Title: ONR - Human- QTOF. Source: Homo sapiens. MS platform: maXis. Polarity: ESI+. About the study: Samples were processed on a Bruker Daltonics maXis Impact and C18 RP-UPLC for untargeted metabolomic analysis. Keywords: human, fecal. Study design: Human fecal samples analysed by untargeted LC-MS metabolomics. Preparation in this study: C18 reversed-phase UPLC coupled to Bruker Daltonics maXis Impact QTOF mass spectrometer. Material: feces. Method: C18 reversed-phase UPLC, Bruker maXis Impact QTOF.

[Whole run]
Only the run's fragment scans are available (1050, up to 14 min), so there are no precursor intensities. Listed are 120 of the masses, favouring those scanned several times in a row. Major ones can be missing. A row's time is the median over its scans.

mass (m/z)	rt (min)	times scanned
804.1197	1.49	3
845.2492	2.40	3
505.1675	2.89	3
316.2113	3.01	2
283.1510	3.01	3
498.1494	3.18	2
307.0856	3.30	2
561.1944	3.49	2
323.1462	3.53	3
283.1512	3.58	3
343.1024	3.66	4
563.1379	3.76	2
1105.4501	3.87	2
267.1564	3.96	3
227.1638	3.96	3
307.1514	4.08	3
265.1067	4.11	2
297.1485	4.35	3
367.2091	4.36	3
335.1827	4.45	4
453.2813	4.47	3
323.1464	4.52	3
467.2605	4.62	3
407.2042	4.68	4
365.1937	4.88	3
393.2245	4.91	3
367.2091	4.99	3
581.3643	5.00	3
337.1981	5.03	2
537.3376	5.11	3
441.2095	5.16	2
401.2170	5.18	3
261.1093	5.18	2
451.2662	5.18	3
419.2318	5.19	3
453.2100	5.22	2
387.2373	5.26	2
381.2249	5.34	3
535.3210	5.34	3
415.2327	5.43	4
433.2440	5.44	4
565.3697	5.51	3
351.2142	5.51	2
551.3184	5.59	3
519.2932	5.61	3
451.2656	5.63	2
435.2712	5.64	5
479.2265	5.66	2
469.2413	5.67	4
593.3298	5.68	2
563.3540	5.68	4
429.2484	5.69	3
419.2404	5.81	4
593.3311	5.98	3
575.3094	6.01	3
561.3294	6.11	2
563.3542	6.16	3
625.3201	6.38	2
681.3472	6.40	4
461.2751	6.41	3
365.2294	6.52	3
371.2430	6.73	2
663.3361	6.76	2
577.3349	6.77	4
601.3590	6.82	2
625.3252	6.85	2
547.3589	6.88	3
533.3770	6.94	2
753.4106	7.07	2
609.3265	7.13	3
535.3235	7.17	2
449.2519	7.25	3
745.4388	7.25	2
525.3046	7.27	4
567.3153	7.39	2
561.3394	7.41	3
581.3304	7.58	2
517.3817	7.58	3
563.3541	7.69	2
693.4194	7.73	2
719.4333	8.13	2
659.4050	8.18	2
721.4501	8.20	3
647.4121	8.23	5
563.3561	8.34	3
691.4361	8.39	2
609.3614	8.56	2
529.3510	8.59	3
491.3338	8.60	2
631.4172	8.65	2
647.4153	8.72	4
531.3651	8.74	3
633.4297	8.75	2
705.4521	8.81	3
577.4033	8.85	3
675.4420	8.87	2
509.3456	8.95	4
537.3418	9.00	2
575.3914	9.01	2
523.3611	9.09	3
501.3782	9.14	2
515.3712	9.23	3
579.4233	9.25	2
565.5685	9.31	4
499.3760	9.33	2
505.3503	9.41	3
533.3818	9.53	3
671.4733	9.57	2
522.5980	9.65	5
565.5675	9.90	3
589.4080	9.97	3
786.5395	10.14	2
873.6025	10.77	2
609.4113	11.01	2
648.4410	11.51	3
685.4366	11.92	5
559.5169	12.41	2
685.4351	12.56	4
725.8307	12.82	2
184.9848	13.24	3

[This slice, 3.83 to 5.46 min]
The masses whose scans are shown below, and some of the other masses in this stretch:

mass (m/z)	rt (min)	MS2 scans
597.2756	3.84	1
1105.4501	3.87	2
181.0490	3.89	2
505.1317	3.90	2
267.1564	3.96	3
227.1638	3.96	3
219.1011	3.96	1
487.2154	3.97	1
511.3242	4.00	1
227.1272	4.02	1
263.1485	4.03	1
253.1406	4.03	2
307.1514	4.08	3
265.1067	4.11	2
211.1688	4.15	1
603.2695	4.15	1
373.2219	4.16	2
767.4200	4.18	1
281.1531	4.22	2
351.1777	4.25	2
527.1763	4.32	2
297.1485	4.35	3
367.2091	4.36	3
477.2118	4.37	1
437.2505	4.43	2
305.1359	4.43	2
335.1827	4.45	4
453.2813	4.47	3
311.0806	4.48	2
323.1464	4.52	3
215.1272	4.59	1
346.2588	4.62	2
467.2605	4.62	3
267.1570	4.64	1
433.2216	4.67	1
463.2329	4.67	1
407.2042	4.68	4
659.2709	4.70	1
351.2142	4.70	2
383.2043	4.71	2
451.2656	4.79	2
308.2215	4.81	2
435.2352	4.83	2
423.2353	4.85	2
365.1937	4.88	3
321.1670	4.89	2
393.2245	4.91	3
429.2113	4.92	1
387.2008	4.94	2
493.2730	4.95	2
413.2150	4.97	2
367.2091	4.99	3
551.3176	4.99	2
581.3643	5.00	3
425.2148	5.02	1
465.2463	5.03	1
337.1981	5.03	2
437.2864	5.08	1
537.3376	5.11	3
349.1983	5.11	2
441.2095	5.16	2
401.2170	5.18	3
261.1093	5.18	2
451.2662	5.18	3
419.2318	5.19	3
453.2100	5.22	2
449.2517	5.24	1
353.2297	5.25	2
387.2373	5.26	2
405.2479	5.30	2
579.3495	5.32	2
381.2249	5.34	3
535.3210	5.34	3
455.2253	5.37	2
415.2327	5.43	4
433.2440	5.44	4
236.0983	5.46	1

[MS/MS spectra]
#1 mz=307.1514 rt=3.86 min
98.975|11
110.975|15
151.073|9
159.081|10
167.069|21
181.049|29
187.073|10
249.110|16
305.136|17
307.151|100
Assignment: Ion formula probably C15H24NaO5+.
Peaks: 307.151 C15H24NaO5+ precursor | 249.110 C12H18NaO4+ | 187.073 C10H12NaO2+ | 181.049 C9H9O4+ | 167.069 C9H11O3+ | 159.081 C11H11O+ | 151.073 C7H12NaO2+

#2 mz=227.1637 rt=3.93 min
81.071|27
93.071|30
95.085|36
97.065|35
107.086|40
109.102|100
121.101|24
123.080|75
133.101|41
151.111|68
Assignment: C13H23O3+; most likely C13H22O3 as [M+H]+. No structure assigned.
Peaks: 151.111 C10H15O+ | 133.101 C10H13+ | 123.080 C8H11O+ | 121.101 C9H13+ | 109.102 C8H13+ | 107.086 C8H11+ | 97.065 C6H9O+ | 95.085 C7H11+ | 93.071 C7H9+ | 81.071 C6H9+
Candidates for C13H22O3 [M+H]+, with the chance of each: 19% 6,6-dimethyl-2,5,10-undecanetrione, CC(=O)CCCC(C)(C)C(=O)CCC(C)=O | 81% not listed

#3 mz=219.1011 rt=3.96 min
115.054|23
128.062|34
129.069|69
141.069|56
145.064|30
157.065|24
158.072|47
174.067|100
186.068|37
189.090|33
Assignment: The ion is C13H15O3+.
Peaks: 189.090 C12H13O2+ | 186.068 C12H10O2+• | 174.067 C11H10O2+• | 158.072 C11H10O+• | 157.065 C11H9O+ | 145.064 C10H9O+ | 141.069 C11H9+ | 129.069 C10H9+ | 128.062 C10H8+• | 115.054 C9H7+

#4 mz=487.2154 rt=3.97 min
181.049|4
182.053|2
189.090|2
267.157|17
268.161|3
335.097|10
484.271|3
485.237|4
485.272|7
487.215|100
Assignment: Ion formula probably C21H36NaO11+.
Peaks: 487.215 C21H36NaO11+ precursor | 335.097 C13H19O10+ | 189.090 C12H13O2+ | 181.049 C9H9O4+

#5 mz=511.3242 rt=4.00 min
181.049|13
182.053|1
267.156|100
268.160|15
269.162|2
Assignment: The ion is C26H48NaO8+.
Peaks: 267.156 C13H24NaO4+ | 181.049 C9H9O4+

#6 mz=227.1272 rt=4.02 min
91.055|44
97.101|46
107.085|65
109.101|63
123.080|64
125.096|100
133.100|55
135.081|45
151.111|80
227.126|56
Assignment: C12H19O4+; most likely C12H18O4 as [M+H]+. No structure assigned.
Peaks: 227.126 C12H19O4+ precursor | 151.111 C10H15O+ | 135.081 C9H11O+ | 133.100 C10H13+ | 123.080 C8H11O+ | 109.101 C8H13+ | 107.085 C8H11+ | 97.101 C7H13+ | 91.055 C7H7+

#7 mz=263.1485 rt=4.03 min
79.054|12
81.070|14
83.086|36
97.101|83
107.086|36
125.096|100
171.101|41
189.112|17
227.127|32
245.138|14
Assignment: [M+H]+ of C12H22O6. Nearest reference: MG 9:1;O2; the fit is partial. The places of the oxygens and of any double bond are not determined. Compound class: monoacylglycerol.
Peaks: 245.138 C12H21O5+ | 227.127 C12H19O4+ | 189.112 C9H17O4+ | 171.101 C9H15O3+ | 107.086 C8H11+ | 97.101 C7H13+ | 83.086 C6H11+ | 81.070 C6H9+ | 79.054 C6H7+

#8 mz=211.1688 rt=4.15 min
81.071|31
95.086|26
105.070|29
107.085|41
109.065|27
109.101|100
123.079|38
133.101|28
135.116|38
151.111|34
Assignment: The ion is C13H23O2+.
Peaks: 151.111 C10H15O+ | 135.116 C10H15+ | 133.101 C10H13+ | 123.079 C8H11O+ | 109.101 C8H13+ | 109.065 C7H9O+ | 107.085 C8H11+ | 105.070 C8H9+ | 95.086 C7H11+ | 81.071 C6H9+

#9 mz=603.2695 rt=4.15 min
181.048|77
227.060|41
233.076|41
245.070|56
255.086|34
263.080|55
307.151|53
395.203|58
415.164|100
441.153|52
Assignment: No confident match or formula.

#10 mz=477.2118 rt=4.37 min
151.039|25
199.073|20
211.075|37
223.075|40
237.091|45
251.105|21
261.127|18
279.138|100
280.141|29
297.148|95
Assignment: C25H33O9+; most likely C25H32O9 as [M+H]+. No structure assigned.
Peaks: 297.148 C19H21O3+ | 279.138 C19H19O2+ | 261.127 C19H17O+ | 251.105 C17H15O2+ | 237.091 C16H13O2+ | 223.075 C15H11O2+ | 211.075 C14H11O2+ | 151.039 C8H7O3+

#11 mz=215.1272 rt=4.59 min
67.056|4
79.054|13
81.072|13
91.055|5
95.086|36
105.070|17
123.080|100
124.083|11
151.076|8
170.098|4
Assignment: C11H19O4+; most likely C11H18O4 as [M+H]+. No structure assigned.
Peaks: 151.076 C9H11O2+ | 123.080 C8H11O+ | 105.070 C8H9+ | 95.086 C7H11+ | 91.055 C7H7+ | 79.054 C6H7+

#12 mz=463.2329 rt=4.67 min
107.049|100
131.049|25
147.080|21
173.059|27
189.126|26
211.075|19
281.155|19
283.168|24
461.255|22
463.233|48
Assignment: [M+H]+ of C25H34O8. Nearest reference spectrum 2-[1,7-bis(4-hydroxyphenyl)heptan-3-yloxy]-6-(hydroxymethyl)oxane-3,4,5-triol, c1cc(O)ccc1CCCCC(CCc1ccc(O)cc1)OC1OC(CO)C(O)C(O)C1O; the fit is partial, so an isomer is as likely. (Phenylpropanoids and polyketides / Diarylheptanoids).
Peaks: 463.233 C25H35O8+ precursor | 283.168 C19H23O2+ | 189.126 C13H17O+ | 173.059 C11H9O2+ | 147.080 C10H11O+ | 131.049 C9H7O+ | 107.049 C7H7O+

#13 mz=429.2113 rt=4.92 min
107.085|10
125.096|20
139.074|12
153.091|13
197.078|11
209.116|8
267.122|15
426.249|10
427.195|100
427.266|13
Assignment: No annotation.

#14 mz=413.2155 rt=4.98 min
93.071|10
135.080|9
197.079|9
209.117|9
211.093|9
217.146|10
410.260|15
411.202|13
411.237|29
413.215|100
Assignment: Small ions: 93.071 C7H9+.

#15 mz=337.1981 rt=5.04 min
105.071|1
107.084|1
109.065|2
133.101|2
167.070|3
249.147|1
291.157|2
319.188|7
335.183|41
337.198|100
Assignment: C17H30NaO5+; most likely C17H30O5 as [M+Na]+. No structure assigned.

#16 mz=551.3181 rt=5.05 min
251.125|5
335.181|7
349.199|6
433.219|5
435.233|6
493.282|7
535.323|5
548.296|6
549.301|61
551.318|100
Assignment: Tentative formulas, best first: C28H48NaO9+ 0.46; C25H47N2O11+ 0.45.

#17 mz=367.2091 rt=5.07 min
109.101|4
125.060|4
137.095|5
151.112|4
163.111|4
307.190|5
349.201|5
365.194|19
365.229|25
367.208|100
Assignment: C18H32NaO6+; most likely C18H32O6 as [M+Na]+. No structure assigned. A better scan would help confirm this.
Peaks: 367.208 C18H32NaO6+ precursor | 349.201 C18H30NaO5+ | 163.111 C11H15O+ | 151.112 C10H15O+ | 137.095 C9H13O+ | 125.060 C7H9O2+ | 109.101 C8H13+

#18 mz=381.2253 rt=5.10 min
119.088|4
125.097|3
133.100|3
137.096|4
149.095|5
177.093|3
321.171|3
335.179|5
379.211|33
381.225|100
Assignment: Tentative formulas, best first: C21H33O6+ 0.56. Assuming C21H33O6+: fragment formulas: 321.171 C18H25O5+, 149.095 C10H13O+, 137.096 C9H13O+.

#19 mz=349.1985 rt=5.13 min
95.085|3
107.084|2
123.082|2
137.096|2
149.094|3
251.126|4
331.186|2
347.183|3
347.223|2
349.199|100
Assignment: Ion formula probably C18H30NaO5+. A better scan would help confirm this.
Peaks: 349.199 C18H30NaO5+ precursor | 331.186 C18H28NaO4+ | 149.094 C8H14NaO+ | 137.096 C9H13O+ | 107.084 C8H11+ | 95.085 C7H11+

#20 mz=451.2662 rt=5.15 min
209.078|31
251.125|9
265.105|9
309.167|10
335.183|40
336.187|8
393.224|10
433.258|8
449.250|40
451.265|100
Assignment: Ion formula probably C23H40NaO7+.
Peaks: 451.265 C23H40NaO7+ precursor | 433.258 C23H38NaO6+ | 335.183 C17H28NaO5+ | 309.167 C15H26NaO5+ | 265.105 C12H18NaO5+ | 251.125 C12H20NaO4+ | 209.078 C9H14NaO4+

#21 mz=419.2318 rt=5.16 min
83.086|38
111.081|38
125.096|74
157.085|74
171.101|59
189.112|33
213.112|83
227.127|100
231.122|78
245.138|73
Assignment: Small ions: 83.086 C6H11+.

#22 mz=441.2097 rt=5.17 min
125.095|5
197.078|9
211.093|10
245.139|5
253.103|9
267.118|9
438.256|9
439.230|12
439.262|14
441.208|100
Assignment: The ion is C20H34NaO9+. Class: Glycerolipids.
Peaks: 441.208 C20H34NaO9+ precursor | 253.103 C11H18NaO5+ | 245.139 C12H21O5+ | 211.093 C9H16NaO4+ | 197.078 C8H14NaO4+

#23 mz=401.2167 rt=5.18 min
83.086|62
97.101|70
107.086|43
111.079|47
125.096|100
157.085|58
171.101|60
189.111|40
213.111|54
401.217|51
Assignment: The ion is C20H33O8+.
Peaks: 401.217 C20H33O8+ precursor | 213.111 C11H17O4+ | 189.111 C9H17O4+ | 171.101 C9H15O3+ | 157.085 C8H13O3+ | 111.079 C7H11O+ | 107.086 C8H11+ | 97.101 C7H13+ | 83.086 C6H11+

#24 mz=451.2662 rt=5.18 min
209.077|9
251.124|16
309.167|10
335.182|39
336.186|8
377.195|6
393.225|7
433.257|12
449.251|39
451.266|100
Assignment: Ion formula probably C23H40NaO7+.
Peaks: 451.266 C23H40NaO7+ precursor | 433.257 C23H38NaO6+ | 377.195 C19H30NaO6+ | 335.182 C17H28NaO5+ | 251.124 C12H20NaO4+ | 209.077 C9H14NaO4+

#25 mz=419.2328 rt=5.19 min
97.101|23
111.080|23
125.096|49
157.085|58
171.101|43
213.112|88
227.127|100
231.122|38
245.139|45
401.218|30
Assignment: Small ions: 97.101 C7H13+.

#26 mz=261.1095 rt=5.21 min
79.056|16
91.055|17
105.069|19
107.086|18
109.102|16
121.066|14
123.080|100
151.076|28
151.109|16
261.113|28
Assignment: Ion formula probably C13H18NaO4+.
Peaks: 261.113 C13H18NaO4+ precursor | 151.076 C9H11O2+ | 123.080 C8H11O+ | 121.066 C8H9O+ | 109.102 C8H13+ | 107.086 C8H11+ | 105.069 C8H9+ | 91.055 C7H7+

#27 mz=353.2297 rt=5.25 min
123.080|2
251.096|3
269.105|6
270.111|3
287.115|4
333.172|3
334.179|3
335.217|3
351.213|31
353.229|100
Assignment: The ion is C18H34NaO5+.

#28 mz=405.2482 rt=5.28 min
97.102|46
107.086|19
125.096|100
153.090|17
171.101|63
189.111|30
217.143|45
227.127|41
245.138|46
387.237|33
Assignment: Ion formula probably C20H37O8+.
Peaks: 387.237 C20H35O7+ | 245.138 C12H21O5+ | 227.127 C12H19O4+ | 217.143 C11H21O4+ | 189.111 C9H17O4+ | 171.101 C9H15O3+ | 153.090 C9H13O2+ | 107.086 C8H11+ | 97.102 C7H13+

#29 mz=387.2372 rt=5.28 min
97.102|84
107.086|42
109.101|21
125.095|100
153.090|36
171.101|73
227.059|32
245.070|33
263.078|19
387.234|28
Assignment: The ion is C20H35O7+.
Peaks: 387.234 C20H35O7+ precursor | 171.101 C9H15O3+ | 153.090 C9H13O2+ | 109.101 C8H13+ | 107.086 C8H11+ | 97.102 C7H13+

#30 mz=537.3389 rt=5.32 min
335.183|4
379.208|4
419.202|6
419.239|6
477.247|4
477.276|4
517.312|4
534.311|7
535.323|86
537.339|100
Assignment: Unknown.

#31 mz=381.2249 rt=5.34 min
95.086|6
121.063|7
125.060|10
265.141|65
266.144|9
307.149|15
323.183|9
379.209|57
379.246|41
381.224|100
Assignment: Small ions: 125.060 C7H9O2+, 95.086 C7H11+.

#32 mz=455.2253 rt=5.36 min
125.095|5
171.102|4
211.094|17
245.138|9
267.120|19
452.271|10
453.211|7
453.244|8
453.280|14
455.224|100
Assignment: Ion formula probably C21H36NaO9+.
Peaks: 455.224 C21H36NaO9+ precursor | 267.120 C12H20NaO5+ | 245.138 C12H21O5+ | 211.094 C9H16NaO4+ | 171.102 C9H15O3+

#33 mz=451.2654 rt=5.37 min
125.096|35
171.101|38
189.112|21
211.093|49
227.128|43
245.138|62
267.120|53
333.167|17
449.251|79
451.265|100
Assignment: Ion formula probably C23H40NaO7+.
Peaks: 451.265 C23H40NaO7+ precursor | 333.167 C17H26NaO5+ | 267.120 C12H20NaO5+ | 245.138 C12H21O5+ | 227.128 C12H19O4+ | 211.093 C9H16NaO4+ | 189.112 C9H17O4+ | 171.101 C9H15O3+

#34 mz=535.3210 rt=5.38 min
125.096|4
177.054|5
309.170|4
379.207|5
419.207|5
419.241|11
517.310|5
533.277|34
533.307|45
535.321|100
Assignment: Neutral losses: H2O to 517.310.

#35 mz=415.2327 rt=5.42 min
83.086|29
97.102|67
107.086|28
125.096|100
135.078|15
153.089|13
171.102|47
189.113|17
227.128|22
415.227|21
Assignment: Ion formula probably C21H35O8+.
Peaks: 227.128 C12H19O4+ | 189.113 C9H17O4+ | 171.102 C9H15O3+ | 107.086 C8H11+ | 97.102 C7H13+ | 83.086 C6H11+

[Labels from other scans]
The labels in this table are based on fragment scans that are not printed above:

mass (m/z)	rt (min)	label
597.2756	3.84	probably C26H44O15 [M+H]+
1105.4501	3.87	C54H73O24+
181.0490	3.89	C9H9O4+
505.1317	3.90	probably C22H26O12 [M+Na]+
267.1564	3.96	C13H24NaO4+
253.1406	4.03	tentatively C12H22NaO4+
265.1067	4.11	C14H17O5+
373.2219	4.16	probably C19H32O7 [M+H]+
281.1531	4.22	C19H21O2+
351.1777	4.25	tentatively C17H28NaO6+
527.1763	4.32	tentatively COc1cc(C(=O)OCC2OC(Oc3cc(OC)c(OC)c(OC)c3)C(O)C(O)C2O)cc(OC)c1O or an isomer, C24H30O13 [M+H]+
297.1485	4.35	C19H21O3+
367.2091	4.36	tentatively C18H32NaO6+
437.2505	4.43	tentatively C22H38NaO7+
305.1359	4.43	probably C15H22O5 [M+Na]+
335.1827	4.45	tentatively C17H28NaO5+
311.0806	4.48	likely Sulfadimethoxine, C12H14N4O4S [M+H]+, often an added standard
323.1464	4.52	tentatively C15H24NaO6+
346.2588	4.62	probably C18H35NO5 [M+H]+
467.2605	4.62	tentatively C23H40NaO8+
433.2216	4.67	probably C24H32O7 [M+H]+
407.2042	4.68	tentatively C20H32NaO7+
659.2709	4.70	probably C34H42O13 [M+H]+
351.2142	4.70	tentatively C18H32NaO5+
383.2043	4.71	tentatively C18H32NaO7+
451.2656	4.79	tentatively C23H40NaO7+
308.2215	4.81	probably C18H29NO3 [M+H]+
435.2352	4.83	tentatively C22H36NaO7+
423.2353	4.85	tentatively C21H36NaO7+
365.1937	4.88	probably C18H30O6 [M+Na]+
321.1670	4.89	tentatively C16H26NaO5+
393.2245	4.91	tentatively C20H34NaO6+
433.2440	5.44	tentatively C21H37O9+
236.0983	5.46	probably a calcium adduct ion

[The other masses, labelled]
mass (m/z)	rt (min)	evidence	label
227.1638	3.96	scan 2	probably C13H22O3 [M+H]+
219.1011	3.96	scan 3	C13H15O3+
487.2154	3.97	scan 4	tentatively C21H36NaO11+
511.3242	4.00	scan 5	C26H48NaO8+
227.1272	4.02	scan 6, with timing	probably [M+H-2H2O]+ of the molecule that gives 263.1485 (tentatively MG 9:1;O2 or an isomer)
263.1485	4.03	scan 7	tentatively MG 9:1;O2 or an isomer, C12H22O6 [M+H]+
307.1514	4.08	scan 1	tentatively C15H24NaO5+
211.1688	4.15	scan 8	C13H23O2+
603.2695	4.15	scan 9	no label
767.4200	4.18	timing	probably [2M+Na]+ of the molecule that gives 373.2219 (C19H32O7)
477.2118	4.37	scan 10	probably C25H32O9 [M+H]+
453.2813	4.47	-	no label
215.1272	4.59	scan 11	probably C11H18O4 [M+H]+
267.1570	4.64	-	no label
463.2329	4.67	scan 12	tentatively 2-[1,7-bis(4-hydroxyphenyl)heptan-3-yloxy]-6-(hydroxymethyl)oxane-3,4,5-triol or an isomer, C25H34O8 [M+H]+
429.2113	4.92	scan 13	no label
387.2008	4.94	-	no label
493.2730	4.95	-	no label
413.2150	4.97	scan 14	no label
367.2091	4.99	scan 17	probably C18H32O6 [M+Na]+
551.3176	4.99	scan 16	no label
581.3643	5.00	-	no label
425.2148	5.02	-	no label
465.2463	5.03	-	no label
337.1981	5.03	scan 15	probably C17H30O5 [M+Na]+
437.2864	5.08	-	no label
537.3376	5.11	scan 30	no label
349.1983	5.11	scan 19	tentatively C18H30NaO5+
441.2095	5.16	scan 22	C20H34NaO9+
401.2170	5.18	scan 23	C20H33O8+
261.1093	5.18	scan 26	tentatively C13H18NaO4+
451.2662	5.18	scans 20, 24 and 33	tentatively C23H40NaO7+
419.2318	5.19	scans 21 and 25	no label
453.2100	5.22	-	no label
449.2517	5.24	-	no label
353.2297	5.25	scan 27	probably C18H34NaO5+
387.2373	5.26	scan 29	C20H35O7+
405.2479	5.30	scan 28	tentatively C20H37O8+
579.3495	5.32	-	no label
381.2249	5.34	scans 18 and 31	no label
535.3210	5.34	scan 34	no label
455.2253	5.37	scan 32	tentatively C21H36NaO9+
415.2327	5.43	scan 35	tentatively C21H35O8+

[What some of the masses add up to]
- At 4.03 min, 2 masses probably come from one molecule, tentatively MG 9:1;O2 or an isomer (C12H22O6): 263.1485 [M+H]+ and 227.1272 [M+H-2H2O]+.
- At 4.16 min, 2 masses probably come from one molecule, C19H32O7: 373.2219 [M+H]+ and 767.4200 [2M+Na]+.